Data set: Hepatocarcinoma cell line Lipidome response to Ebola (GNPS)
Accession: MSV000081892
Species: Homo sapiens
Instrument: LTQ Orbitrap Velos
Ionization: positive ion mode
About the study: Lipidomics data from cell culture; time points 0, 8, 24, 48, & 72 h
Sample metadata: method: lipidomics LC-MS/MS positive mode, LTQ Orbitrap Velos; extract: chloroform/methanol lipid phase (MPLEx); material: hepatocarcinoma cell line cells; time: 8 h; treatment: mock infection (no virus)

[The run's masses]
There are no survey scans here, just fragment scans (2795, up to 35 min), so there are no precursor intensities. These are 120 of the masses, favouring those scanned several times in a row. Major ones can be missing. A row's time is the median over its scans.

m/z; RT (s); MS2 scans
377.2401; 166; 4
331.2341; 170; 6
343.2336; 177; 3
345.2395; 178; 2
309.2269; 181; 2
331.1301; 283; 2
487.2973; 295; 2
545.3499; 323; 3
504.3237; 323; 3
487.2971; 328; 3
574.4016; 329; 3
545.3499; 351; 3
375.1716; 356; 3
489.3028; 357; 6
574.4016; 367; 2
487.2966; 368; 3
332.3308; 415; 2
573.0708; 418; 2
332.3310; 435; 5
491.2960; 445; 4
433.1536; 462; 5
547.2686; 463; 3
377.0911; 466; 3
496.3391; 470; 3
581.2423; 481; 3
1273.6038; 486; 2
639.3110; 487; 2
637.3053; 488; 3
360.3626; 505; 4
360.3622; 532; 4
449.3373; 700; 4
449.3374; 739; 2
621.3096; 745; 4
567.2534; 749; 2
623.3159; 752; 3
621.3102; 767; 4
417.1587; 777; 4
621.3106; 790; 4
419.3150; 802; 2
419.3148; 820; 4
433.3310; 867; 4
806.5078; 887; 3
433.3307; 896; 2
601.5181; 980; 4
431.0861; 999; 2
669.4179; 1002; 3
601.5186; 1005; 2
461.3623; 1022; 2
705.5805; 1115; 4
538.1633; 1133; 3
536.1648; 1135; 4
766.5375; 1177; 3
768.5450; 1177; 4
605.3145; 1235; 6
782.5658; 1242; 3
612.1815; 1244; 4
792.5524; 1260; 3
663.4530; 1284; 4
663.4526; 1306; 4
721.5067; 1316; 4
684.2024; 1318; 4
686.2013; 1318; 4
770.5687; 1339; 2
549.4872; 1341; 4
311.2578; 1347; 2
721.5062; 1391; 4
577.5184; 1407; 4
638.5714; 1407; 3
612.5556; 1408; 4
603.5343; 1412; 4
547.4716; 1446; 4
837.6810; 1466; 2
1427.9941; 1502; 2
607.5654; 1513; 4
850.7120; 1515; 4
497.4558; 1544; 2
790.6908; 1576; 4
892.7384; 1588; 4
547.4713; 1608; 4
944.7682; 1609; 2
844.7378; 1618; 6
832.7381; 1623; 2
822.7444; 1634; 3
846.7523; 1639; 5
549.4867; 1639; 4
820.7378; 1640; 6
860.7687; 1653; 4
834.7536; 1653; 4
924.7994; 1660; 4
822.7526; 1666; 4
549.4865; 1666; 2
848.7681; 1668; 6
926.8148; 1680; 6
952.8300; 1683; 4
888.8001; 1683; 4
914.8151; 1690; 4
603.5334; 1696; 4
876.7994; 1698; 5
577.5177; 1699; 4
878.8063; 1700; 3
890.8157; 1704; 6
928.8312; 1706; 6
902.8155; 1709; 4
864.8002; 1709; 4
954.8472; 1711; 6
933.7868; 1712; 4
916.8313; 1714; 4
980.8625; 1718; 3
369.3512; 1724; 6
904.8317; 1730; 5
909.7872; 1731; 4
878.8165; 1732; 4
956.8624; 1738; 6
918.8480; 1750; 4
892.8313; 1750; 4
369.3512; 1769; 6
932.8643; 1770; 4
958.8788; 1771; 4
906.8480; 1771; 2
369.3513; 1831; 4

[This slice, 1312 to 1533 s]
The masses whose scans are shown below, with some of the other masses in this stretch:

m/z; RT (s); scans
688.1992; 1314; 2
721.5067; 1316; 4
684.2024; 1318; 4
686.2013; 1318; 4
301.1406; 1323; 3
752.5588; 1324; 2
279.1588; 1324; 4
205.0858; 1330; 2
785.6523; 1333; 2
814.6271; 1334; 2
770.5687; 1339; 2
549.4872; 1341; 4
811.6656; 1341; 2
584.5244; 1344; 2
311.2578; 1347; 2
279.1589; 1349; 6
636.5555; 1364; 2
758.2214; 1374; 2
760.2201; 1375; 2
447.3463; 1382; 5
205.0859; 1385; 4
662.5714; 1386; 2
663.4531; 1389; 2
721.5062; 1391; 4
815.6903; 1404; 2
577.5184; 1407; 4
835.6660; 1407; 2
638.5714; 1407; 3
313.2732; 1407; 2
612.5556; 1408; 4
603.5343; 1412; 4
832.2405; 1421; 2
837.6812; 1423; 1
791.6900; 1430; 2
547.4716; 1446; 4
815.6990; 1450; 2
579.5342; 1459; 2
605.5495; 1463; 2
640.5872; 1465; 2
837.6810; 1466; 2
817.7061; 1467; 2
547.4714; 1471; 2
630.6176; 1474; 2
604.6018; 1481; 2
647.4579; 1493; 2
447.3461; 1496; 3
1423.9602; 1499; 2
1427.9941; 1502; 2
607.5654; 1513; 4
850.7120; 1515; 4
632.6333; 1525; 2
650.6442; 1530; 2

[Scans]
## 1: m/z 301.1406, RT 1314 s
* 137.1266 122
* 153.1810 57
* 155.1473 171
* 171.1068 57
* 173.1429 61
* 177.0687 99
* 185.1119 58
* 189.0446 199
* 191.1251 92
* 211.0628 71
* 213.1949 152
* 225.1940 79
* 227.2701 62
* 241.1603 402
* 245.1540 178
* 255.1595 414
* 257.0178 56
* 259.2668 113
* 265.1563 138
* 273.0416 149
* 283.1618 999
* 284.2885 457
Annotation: The ion is C16H22NaO4+. This ion alone may not settle the call. Some main peaks are unassigned, so the spectrum may be mixed.

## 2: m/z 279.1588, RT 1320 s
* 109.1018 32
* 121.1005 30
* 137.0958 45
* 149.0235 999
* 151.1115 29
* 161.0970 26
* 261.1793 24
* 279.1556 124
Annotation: Tentatively Dibutyl phthalate, CCCCOC(=O)c1ccccc1C(=O)OCCCC or a related isomer (C16H22O4, [M+H]+). Confidence 0.51. Class: Benzene and substituted derivatives.
Peak formulas, by exact mass:
  149.0235 C8H5O3+ (C8H18O lost)
  137.0958 C9H13O+ (C7H10O3 lost)

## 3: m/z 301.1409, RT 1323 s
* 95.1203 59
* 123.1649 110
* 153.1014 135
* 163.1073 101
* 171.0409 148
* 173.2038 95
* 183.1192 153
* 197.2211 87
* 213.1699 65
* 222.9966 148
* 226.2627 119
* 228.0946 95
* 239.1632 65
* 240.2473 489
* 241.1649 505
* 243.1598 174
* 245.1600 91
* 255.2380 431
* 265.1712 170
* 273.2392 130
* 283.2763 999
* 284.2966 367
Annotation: The ion is C16H22NaO4+. This ion alone may not settle the call. Some main peaks are unassigned, so the spectrum may be mixed.

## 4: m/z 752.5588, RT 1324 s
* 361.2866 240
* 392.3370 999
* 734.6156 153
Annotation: Best ion formula, uncertain: C43H79NO7P+.

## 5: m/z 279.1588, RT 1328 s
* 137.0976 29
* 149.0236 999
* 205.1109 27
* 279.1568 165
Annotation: C16H23O4+; most likely C16H22O4 as [M+H]+. No structure assigned. Confidence 0.77. Class: Benzene and substituted derivatives.
Candidates for C16H22O4 [M+H]+, with the chance of each:
  Dibutyl phthalate, CCCCOC(=O)c1ccccc1C(=O)OCCCC 0.27
  Octyl hydrogen phthalate, CCCCCCCCOC(=O)c1ccccc1C(=O)O 0.07
  Diisobutyl phthalate, CC(C)COC(=O)c1ccccc1C(=O)OCC(C)C 0.07
  something else 0.59
Peak formulas, by exact mass:
  279.1568 C16H23O4+ precursor
  149.0236 C8H5O3+ (C8H18O lost)

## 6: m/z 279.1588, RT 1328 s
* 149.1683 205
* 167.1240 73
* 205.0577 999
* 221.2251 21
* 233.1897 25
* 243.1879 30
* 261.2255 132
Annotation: The ion is C16H23O4+. A better scan would help confirm this. Some main peaks are unassigned, so the spectrum may be mixed.

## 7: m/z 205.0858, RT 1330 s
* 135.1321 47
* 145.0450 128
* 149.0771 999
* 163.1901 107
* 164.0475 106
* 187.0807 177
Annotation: The ion is C12H13O3+. May be an in-source fragment. Some main peaks are unassigned, so the spectrum may be mixed.

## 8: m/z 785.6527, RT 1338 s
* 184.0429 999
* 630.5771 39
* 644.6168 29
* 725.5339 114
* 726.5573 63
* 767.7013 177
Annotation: Probably SM 40:2;O2, C45H89N2O6P, as [M+H]+. Confidence 0.77.

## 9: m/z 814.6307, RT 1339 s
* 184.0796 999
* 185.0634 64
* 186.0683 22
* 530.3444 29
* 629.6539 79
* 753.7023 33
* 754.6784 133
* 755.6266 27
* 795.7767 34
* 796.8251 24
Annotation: Best ion formula, uncertain: C46H89NO8P+. A better scan would help confirm this. Some main peaks are unassigned, so the spectrum may be mixed.

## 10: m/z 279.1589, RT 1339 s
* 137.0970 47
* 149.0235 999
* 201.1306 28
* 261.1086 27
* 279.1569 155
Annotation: C16H23O4+; most likely C16H22O4 as [M+H]+. No structure assigned. Confidence 0.85.
Candidates for C16H22O4 [M+H]+, with the chance of each:
  Dibutyl phthalate, CCCCOC(=O)c1ccccc1C(=O)OCCCC 0.33
  Diisobutyl phthalate, CC(C)COC(=O)c1ccccc1C(=O)OCC(C)C 0.10
  Octyl hydrogen phthalate, CCCCCCCCOC(=O)c1ccccc1C(=O)O 0.07
  Butyl isobutyl phthalate, CCCCOC(=O)c1ccccc1C(=O)OCC(C)C 0.03
  something else 0.47
Peak formulas, by exact mass:
  279.1569 C16H23O4+ precursor
  149.0235 C8H5O3+ (C8H18O lost)
  137.0970 C9H13O+ (C7H10O3 lost)

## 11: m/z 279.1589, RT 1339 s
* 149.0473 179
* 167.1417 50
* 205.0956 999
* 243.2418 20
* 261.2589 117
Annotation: The ion is C16H23O4+. A better scan would help confirm this. Some main peaks are unassigned, so the spectrum may be mixed.

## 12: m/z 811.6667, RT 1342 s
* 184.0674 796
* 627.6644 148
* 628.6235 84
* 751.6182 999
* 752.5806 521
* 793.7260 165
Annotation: Best ion formula, uncertain: C47H92N2O6P+. A better scan would help confirm this.

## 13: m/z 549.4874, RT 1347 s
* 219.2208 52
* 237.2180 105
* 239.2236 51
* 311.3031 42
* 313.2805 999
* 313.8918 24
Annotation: The ion is C35H65O4+. A better scan would help confirm this. Some main peaks are unassigned, so the spectrum may be mixed.

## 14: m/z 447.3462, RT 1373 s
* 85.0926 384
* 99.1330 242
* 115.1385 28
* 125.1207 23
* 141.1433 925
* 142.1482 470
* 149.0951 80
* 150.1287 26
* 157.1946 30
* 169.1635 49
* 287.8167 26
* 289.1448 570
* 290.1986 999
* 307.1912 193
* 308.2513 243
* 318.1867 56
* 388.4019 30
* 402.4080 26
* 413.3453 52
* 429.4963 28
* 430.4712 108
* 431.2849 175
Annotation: Best ion formula, uncertain: C28H47O4+. Some main peaks are unassigned, so the spectrum may be mixed.

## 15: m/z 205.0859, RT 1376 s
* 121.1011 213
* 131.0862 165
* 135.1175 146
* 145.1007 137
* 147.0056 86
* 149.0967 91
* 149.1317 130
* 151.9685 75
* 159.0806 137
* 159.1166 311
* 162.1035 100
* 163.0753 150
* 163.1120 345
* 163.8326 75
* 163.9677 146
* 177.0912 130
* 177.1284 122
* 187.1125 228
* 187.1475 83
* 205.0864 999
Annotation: Best ion formula, uncertain: C12H13O3+. A better scan would help confirm this.

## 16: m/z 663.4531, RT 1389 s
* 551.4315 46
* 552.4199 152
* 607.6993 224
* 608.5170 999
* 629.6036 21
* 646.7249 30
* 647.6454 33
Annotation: The ion is C42H64O4P+. A better scan would help confirm this. Some main peaks are unassigned, so the spectrum may be mixed.

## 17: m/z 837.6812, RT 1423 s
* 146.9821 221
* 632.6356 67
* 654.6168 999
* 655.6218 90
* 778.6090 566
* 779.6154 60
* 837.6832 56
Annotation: Probably SM 42:1;O2, C47H95N2O6P, as [M+Na]+. Confidence 0.82.
Peak formulas, by exact mass:
  837.6832 C47H95N2NaO6P+ precursor
  778.6090 C44H86NNaO6P+ (C3H9N lost)
  632.6356 C42H82NO2+
  146.9821 C2H5NaO4P+

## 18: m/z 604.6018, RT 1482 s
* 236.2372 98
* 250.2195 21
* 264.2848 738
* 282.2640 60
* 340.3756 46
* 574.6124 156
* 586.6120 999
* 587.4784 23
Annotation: Likely inorganic or metal-containing ion. Confidence 0.80.

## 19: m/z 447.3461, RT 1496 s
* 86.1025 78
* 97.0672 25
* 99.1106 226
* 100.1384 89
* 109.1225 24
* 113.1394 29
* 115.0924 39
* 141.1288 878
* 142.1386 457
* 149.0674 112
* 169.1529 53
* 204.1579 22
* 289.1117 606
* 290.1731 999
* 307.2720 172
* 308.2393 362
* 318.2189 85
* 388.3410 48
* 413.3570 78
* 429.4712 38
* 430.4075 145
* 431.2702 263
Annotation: Best ion formula, uncertain: C28H47O4+. Some main peaks are unassigned, so the spectrum may be mixed.

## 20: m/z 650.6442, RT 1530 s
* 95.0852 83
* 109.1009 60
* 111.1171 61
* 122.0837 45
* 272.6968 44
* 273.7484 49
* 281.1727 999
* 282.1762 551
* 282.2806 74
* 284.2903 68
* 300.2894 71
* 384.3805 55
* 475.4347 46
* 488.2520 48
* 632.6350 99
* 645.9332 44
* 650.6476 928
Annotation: Best ion formula, uncertain: C42H84NO3+.

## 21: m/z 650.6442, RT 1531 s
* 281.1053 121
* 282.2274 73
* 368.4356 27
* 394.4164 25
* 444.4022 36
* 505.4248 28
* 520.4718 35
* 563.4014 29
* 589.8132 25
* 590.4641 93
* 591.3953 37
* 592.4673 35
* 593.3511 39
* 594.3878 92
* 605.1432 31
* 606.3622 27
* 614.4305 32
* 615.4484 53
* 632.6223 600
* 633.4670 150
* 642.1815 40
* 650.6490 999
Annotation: Best ion formula, uncertain: C42H84NO3+. A better scan would help confirm this.

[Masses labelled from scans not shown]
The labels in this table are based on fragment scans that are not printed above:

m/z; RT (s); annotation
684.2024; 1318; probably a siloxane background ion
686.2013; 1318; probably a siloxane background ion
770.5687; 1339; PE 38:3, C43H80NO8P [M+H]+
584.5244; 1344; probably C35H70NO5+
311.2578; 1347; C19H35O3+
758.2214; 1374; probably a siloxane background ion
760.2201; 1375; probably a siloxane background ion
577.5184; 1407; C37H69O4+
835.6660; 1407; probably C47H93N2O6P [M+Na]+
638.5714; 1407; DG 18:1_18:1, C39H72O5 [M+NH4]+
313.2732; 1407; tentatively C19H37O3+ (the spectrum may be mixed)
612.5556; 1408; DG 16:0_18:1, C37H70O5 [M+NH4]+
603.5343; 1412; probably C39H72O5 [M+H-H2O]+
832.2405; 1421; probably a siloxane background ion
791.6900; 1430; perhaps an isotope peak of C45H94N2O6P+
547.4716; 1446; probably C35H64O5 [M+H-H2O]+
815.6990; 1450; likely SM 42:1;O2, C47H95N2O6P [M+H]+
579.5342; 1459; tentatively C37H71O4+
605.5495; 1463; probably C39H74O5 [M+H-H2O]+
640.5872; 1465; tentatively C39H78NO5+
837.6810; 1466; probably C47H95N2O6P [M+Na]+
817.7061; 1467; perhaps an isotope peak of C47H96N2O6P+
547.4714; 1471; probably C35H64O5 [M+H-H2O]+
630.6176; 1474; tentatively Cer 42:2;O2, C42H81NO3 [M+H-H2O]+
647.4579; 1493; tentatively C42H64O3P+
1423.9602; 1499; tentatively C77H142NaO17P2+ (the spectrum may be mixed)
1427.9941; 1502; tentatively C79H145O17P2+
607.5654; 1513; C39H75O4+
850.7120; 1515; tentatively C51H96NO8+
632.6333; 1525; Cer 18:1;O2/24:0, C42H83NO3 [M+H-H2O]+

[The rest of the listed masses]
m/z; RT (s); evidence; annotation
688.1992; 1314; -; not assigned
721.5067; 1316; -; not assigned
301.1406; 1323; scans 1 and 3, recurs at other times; probably C16H22NaO4+ (the spectrum may be mixed) (perhaps background, or a peak's tail)
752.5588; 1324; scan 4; tentatively C43H79NO7P+
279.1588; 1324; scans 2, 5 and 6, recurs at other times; tentatively Dibutyl phthalate or an isomer, C16H22O4 [M+H]+, usually a lab contaminant (perhaps background, or a peak's tail)
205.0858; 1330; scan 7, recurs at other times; probably C12H13O3+ (the spectrum may be mixed) (perhaps background, or a peak's tail)
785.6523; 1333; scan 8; likely SM 40:2;O2, C45H89N2O6P [M+H]+
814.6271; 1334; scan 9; tentatively C46H89NO8P+ (the spectrum may be mixed)
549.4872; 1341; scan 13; probably C35H65O4+ (the spectrum may be mixed)
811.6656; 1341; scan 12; tentatively C47H92N2O6P+
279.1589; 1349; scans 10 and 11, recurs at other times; probably C16H22O4 [M+H]+ (perhaps background, or a peak's tail)
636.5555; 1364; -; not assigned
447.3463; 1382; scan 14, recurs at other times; tentatively C28H47O4+ (the spectrum may be mixed) (perhaps background, or a peak's tail)
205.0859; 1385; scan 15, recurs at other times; tentatively C12H13O3+ (perhaps background, or a peak's tail)
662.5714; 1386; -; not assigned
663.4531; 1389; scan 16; probably C42H64O4P+ (the spectrum may be mixed)
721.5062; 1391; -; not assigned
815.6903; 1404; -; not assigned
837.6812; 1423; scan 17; likely SM 42:1;O2, C47H95N2O6P [M+Na]+
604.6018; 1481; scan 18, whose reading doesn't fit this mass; not assigned
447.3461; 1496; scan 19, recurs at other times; tentatively C28H47O4+ (the spectrum may be mixed) (perhaps background, or a peak's tail)
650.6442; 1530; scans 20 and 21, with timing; probably [M+H]+ of the molecule that gives 632.6333 (Cer 18:1;O2/24:0)

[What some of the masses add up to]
- At 1525 s, 2 masses probably come from one molecule, Cer 18:1;O2/24:0 (C42H83NO3): 632.6333 [M+H-H2O]+ and 650.6442 [M+H]+.